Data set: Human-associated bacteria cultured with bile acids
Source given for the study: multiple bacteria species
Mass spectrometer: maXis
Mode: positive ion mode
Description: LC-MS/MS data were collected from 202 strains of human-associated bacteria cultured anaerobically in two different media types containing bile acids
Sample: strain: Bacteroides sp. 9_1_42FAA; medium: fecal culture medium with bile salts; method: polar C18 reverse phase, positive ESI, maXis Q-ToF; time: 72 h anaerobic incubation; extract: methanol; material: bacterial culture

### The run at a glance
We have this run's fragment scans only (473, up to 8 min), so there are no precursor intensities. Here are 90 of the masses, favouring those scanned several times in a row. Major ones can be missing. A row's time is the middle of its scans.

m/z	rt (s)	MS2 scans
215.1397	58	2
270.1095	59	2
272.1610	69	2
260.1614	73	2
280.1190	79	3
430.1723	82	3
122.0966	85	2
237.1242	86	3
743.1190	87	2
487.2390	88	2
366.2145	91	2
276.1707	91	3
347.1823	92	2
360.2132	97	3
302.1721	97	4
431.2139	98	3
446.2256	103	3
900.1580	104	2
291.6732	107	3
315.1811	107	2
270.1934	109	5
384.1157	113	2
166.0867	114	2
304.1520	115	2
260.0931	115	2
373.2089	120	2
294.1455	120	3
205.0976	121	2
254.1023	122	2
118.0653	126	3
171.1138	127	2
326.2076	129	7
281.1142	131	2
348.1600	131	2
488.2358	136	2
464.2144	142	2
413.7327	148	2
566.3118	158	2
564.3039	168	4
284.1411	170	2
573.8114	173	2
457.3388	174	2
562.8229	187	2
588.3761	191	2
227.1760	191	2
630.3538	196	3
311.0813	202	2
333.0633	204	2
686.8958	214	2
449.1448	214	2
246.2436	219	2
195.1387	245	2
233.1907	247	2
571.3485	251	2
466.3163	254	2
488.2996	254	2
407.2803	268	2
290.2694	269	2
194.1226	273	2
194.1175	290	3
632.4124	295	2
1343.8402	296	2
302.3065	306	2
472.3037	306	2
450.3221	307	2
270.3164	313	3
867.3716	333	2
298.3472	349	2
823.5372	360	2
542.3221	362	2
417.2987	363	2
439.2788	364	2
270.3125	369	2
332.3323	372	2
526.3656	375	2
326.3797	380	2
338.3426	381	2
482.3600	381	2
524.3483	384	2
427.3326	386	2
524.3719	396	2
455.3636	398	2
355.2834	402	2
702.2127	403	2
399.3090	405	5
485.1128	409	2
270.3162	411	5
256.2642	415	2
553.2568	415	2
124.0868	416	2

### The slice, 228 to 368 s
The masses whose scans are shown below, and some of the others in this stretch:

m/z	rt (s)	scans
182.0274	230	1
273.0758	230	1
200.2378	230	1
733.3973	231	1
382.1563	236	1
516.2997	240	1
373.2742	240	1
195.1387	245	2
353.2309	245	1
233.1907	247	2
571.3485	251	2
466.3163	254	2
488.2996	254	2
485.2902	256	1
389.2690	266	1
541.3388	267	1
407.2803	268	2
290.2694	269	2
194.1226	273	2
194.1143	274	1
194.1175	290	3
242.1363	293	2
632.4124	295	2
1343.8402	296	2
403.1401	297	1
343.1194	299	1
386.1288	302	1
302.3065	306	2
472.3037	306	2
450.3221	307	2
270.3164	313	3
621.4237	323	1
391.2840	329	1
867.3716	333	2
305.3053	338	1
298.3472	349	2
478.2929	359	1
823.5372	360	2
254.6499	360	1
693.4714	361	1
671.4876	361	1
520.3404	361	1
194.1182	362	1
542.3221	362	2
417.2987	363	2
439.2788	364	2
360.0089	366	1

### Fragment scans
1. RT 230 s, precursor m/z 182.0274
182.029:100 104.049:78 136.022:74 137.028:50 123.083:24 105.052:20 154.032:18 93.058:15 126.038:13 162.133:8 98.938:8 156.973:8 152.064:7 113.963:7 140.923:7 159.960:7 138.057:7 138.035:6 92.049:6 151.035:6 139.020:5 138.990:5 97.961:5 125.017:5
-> C8H8NO2S+; most likely C8H7NO2S as [M+H]+. No structure assigned.
Possible structures for C8H7NO2S [M+H]+ (probability): [1,3]thiazolo[3,2-a]pyridine-8a-carboxylic acid, O=C(O)C12C=CC=CN1C=CS2 (0.08) | 2H-thieno[3,2-b]pyridine-4-carboxylic acid, O=C(O)N1C=CC=C2SCC=C21 (0.04) | 3-pyridin-2-yl-2-sulfanylprop-2-enoic acid, O=C(O)C(S)=Cc1ccccn1 (0.04) | other (0.84)
Annotated peaks: 92.049 C6H6N+ (loss of C2H2O2S) | 93.058 C6H7N+• | 104.049 C7H6N+ (loss of CH2O2S) | 126.038 C6H8NS+ (loss of C2O2) | 136.022 C7H6NS+ (loss of CH2O2) | 154.032 C7H8NOS+ (loss of CO) | 182.029 C8H8NO2S+ (precursor)

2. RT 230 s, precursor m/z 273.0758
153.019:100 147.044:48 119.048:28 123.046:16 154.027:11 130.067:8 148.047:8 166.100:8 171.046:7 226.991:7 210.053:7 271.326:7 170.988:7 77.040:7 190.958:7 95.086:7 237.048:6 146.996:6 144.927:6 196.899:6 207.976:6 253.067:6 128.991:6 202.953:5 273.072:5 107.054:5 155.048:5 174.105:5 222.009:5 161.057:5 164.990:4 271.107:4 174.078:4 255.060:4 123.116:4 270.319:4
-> The ion is C15H13O5+.
Possible structures for C15H12O5 [M+H]+ (probability): Naringenin chalcone, O=C(C=Cc1ccc(O)cc1)c1c(O)cc(O)cc1O (0.26) | naringenin, O=C1CC(c2ccc(O)cc2)Oc2cc(O)cc(O)c21 (0.15) | other (0.59)
Annotated peaks: 147.044 C9H7O2+ | 153.019 C7H5O4+ | 154.027 C7H6O4+•

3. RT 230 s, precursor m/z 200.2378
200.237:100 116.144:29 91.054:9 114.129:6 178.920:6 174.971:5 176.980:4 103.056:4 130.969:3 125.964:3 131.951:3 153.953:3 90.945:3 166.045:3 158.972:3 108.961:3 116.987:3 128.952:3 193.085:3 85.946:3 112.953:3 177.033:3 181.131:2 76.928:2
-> The ion is C13H30N+.

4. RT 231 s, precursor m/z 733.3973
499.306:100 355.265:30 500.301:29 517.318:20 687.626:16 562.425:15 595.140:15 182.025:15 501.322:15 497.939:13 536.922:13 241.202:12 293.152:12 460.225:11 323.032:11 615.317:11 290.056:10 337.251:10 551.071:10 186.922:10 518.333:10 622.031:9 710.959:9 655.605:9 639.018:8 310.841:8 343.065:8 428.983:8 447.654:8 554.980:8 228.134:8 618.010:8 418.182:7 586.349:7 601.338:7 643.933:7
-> Ion formula probably C36H61O15+. This scan alone may not settle the call.

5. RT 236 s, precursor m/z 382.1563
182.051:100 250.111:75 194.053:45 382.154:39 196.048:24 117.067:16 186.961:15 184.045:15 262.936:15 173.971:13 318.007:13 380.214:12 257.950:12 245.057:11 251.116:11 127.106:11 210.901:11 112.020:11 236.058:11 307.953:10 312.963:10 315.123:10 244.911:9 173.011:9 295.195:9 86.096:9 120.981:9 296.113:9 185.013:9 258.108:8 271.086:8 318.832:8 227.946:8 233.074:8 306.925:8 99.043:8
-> Tentatively CSc1nc(NCC=C(C)C)c2ncn(C3OC(CO)C(O)C3O)c2n1 (C16H23N5O4S, [M+H]+).
Possible structures for C16H23N5O4S [M+H]+ (probability): CSc1nc(NCC=C(C)C)c2ncn(C3OC(CO)C(O)C3O)c2n1 (0.68) | other (0.32)
Annotated peaks: 86.096 C5H12N+ | 117.067 C4H9N2O2+ | 182.051 C6H8N5S+ | 185.013 C5H5N4O2S+ | 196.048 C8H8N2O4+• | 233.074 C12H13N2OS+ | 245.057 C12H9N2O4+ | 250.111 C10H20NO4S+ | 258.108 C14H16N3S+ | 271.086 C10H15N4O3S+ | 382.154 C16H24N5O4S+ (precursor)

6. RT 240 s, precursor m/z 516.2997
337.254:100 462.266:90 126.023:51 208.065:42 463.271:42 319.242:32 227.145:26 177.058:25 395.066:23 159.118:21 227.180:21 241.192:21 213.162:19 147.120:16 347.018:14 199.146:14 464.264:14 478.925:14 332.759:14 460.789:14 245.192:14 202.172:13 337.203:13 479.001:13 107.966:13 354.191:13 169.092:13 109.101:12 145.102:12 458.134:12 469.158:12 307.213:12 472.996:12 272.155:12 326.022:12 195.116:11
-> Tentatively Taurocholic acid, CC(CCC(=O)NCCS(=O)(=O)O)C1CCC2C3C(O)CC4CC(O)CCC4(C)C3CC(O)C12C or a related isomer (C26H45NO7S, [M+H]+).
Annotated peaks: 109.101 C8H13+ | 126.023 C2H8NO3S+ | 145.102 C11H13+ | 147.120 C8H19S+ | 177.058 C7H13O3S+ | 195.116 C15H15+ | 202.172 C15H22+• | 208.065 C7H14NO4S+ | 227.145 C13H23OS+ | 227.180 C17H23+ | 272.155 C21H20+• | 307.213 C15H31O6+ | 319.242 C24H31+ | 337.254 C24H33O+ | 354.191 C18H28NO6+

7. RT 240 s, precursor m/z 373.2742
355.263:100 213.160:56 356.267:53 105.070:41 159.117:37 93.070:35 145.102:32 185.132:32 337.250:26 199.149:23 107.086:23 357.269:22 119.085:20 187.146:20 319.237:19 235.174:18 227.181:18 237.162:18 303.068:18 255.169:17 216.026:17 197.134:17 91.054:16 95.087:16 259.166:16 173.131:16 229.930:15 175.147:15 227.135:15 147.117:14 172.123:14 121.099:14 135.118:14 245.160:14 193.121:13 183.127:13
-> The ion is C24H37O3+.

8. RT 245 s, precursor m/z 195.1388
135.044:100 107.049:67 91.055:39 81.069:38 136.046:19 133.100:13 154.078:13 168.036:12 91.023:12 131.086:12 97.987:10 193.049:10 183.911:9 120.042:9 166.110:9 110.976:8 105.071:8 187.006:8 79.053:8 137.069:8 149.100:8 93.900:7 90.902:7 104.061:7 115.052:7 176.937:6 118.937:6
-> C12H19O2+; most likely C12H18O2 as [M+H]+. No structure assigned.

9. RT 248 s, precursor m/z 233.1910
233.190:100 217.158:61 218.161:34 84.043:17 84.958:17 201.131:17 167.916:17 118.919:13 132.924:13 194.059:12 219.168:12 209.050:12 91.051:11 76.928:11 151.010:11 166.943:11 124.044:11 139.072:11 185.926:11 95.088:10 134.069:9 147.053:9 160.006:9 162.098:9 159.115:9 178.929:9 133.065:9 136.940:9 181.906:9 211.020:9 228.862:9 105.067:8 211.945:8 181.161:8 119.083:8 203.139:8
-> Ion formula probably C16H25O+. Some main peaks are unassigned, so the spectrum may be mixed.

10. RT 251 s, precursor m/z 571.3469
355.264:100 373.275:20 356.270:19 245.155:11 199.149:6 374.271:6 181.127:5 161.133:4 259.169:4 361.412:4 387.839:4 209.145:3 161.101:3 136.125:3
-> C30H51O10+; most likely C30H50O10 as [M+H]+. No structure assigned. Some main peaks are unassigned, so the spectrum may be mixed.

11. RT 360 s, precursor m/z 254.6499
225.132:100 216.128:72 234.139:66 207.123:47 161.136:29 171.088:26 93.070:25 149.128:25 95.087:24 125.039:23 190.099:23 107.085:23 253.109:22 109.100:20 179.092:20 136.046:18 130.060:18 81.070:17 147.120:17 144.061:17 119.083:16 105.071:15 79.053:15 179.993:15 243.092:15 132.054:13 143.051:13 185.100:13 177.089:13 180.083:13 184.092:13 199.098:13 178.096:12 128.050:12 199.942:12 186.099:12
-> No confident match or formula.

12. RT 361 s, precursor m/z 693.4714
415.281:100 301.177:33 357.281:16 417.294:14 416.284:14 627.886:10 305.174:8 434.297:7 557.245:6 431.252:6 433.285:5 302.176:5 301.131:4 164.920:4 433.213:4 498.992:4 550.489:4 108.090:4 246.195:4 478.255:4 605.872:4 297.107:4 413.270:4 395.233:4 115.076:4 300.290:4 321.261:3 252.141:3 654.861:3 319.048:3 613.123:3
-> Ion formula probably C41H66NaO7+. Another ion of the same compound would help confirm this.
Annotated peaks: 301.177 C17H26NaO3+ | 357.281 C24H37O2+ | 415.281 C24H40NaO4+

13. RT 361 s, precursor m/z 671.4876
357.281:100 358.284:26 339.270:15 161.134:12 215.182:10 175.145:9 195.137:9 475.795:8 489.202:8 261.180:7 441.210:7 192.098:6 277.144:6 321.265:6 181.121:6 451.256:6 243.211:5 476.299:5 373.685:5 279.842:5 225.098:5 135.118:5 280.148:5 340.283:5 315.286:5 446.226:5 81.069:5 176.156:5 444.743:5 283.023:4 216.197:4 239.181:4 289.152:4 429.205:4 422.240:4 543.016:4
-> C41H67O7+; most likely C41H66O7 as [M+H]+. No structure assigned.
Possible structures for C41H66O7 [M+H]+ (probability): CC(CCC(=O)O)C1CCC2C3CCC4CC(OC5OC6OC(C)(C)C7CCC8C(C)CCC(C5C)C68O7)CCC4(C)C3CC(O)C12C (0.32) | other (0.68)
Annotated peaks: 225.098 C8H17O7+ | 239.181 C18H23+ | 243.211 C18H27+ | 277.144 C16H21O4+ | 321.265 C17H37O5+ | 339.270 C24H35O+ | 357.281 C24H37O2+

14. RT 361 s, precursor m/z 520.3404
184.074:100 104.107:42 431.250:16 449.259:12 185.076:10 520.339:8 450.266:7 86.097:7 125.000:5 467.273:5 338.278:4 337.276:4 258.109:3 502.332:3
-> lysophosphatidylcholine; LPC 18:2; C26H50NO7P; [M+H]+.
Annotated peaks: 86.097 C5H12N+ | 104.107 C5H14NO+ | 125.000 C2H6O4P+ | 184.074 C5H15NO4P+ | 520.339 C26H51NO7P+ (precursor)

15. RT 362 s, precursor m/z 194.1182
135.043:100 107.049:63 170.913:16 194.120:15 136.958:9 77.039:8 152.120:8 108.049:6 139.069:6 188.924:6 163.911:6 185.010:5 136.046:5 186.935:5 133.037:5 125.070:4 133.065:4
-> The ion is C11H16NO2+. This scan alone may not settle the call.
Annotated peaks: 77.039 C6H5+ | 107.049 C7H7O+ (loss of C4H9NO) | 135.043 C8H7O2+ (loss of C3H9N) | 194.120 C11H16NO2+ (precursor)

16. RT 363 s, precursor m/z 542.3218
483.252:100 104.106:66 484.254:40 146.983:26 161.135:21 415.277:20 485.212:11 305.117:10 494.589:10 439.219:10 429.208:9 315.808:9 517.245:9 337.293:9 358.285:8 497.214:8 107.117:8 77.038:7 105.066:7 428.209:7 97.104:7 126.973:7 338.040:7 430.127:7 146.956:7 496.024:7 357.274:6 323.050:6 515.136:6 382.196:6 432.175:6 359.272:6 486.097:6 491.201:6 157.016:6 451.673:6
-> Comes out with scan 14, and together they fit one molecule, C26H50NO7P, as [M+H]+ there and [M+Na]+ here. A weak lead: LPC 18:2, C26H50NO7P, [M+Na]+.
Annotated peaks: 77.038 C6H5+ | 104.106 C5H14NO+ | 146.983 C2H5NaO4P+ | 305.117 C13H22O6P+ | 382.196 C14H34NNaO7P+ | 483.252 C23H41NaO7P+ (loss of C3H9N)

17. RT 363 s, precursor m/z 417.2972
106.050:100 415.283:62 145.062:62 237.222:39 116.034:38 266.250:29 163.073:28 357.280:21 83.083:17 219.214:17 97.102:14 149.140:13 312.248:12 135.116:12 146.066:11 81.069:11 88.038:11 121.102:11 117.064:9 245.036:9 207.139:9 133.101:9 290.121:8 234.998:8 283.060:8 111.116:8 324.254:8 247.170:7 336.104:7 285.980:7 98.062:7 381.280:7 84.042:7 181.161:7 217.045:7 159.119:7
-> Ion formula probably C21H41N2O6+. This scan alone may not settle the call.

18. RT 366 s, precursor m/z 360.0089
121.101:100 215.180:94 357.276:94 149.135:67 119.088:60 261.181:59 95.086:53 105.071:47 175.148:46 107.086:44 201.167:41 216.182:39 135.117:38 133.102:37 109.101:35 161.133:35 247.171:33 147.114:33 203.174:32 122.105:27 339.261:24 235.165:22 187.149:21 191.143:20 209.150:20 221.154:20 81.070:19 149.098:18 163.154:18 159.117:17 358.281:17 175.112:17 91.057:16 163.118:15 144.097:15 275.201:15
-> Fragments with one fitting formula: 159.117 C12H15+, 135.117 C10H15+, 133.102 C10H13+, 121.101 C9H13+, 109.101 C8H13+, 107.086 C8H11+, 105.071 C8H9+, 95.086 C7H11+, 81.070 C6H9+.

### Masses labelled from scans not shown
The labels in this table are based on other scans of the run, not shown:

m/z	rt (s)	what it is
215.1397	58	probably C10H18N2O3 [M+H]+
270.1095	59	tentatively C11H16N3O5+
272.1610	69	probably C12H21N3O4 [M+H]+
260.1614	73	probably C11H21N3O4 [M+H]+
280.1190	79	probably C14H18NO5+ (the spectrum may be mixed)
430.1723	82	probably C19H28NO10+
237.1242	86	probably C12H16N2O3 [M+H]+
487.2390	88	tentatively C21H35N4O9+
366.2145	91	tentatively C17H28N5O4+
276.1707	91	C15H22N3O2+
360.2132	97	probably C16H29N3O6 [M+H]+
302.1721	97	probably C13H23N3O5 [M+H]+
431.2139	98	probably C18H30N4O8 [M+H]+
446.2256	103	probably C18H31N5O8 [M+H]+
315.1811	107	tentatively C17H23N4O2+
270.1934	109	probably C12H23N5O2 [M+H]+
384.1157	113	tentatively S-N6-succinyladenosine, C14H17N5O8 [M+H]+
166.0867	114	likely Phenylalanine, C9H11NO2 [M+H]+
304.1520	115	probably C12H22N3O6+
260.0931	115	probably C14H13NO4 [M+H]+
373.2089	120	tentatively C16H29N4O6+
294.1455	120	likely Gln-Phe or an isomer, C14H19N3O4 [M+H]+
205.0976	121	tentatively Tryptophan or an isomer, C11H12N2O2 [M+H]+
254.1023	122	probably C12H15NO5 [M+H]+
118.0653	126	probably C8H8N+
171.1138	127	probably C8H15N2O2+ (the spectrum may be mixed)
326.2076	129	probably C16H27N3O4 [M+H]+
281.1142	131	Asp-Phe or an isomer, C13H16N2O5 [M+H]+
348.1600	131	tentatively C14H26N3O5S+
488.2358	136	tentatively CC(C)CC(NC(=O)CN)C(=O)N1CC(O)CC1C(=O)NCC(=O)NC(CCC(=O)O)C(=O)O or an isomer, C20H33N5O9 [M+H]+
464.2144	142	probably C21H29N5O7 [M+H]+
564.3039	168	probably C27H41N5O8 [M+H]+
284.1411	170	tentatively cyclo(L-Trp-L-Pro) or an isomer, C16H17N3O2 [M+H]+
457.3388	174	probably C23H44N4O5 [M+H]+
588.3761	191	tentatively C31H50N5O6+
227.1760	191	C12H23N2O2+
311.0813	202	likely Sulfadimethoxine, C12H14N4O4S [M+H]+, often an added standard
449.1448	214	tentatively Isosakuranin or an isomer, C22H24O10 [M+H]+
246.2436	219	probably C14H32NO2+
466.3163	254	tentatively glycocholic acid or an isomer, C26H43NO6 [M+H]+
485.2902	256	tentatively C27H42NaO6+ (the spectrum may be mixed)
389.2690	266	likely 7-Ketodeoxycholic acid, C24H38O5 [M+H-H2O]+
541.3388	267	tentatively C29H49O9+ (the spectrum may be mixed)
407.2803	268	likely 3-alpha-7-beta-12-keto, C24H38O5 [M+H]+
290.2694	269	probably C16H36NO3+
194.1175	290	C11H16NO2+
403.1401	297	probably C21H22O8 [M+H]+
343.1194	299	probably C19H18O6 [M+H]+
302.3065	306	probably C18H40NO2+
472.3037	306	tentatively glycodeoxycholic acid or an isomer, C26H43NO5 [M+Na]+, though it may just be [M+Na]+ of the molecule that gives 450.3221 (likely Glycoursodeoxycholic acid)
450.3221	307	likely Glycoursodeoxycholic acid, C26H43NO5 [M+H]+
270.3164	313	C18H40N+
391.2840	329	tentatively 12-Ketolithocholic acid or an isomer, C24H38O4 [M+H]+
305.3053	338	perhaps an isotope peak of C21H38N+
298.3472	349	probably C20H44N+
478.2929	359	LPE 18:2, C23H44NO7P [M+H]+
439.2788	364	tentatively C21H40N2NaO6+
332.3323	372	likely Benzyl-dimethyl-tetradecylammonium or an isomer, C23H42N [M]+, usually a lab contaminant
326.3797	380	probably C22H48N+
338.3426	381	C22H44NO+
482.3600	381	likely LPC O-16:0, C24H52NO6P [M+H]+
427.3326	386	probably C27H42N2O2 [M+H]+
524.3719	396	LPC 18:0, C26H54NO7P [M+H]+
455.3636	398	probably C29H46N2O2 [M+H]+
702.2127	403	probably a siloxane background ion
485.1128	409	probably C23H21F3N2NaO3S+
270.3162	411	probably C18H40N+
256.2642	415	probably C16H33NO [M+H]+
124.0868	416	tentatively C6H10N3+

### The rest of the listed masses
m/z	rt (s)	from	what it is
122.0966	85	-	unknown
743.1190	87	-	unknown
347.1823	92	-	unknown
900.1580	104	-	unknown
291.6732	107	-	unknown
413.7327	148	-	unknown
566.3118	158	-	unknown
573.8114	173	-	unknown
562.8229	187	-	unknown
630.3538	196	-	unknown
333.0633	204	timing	probably [M+Na]+ of the molecule that gives 311.0813 (likely Sulfadimethoxine), often an added standard
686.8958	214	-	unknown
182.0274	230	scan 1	probably C8H7NO2S [M+H]+
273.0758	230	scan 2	C15H13O5+
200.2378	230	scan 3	probably C13H30N+
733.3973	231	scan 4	tentatively C36H61O15+
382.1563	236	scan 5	tentatively CSc1nc(NCC=C(C)C)c2ncn(C3OC(CO)C(O)C3O)c2n1, C16H23N5O4S [M+H]+
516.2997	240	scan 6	tentatively Taurocholic acid or an isomer, C26H45NO7S [M+H]+
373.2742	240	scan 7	probably C24H37O3+
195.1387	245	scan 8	probably C12H18O2 [M+H]+
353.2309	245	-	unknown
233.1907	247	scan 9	tentatively C16H25O+ (the spectrum may be mixed)
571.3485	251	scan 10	probably C30H50O10 [M+H]+ (the spectrum may be mixed)
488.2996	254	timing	probably [M+Na]+ of the molecule that gives 466.3163 (tentatively glycocholic acid or an isomer)
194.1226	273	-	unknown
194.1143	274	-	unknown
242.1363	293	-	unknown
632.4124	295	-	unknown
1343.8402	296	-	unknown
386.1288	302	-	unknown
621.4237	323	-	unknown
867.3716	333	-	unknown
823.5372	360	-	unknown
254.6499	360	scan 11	unknown
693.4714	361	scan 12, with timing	probably [M+Na]+ of the molecule that gives 671.4876 (C41H66O7)
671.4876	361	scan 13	probably C41H66O7 [M+H]+
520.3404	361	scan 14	LPC 18:2, C26H50NO7P [M+H]+
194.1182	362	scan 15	probably C11H16NO2+
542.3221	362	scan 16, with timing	probably [M+Na]+ of the molecule that gives 520.3404 (LPC 18:2)
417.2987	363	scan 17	tentatively C21H41N2O6+
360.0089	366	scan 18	unknown
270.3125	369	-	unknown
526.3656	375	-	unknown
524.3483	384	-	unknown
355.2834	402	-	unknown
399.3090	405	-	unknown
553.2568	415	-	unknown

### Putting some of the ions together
- At 202 s, 2 masses probably come from one molecule, likely Sulfadimethoxine (C12H14N4O4S), often an added standard: 311.0813 [M+H]+ and 333.0633 [M+Na]+.
- At 254 s, 2 masses probably come from one molecule, tentatively glycocholic acid or an isomer (C26H43NO6): 466.3163 [M+H]+ and 488.2996 [M+Na]+.
- At 361 s, 2 masses probably come from one molecule, C41H66O7: 671.4876 [M+H]+ and 693.4714 [M+Na]+.
- At 361 s, 2 masses probably come from one molecule, LPC 18:2 (C26H50NO7P): 520.3404 [M+H]+ and 542.3221 [M+Na]+.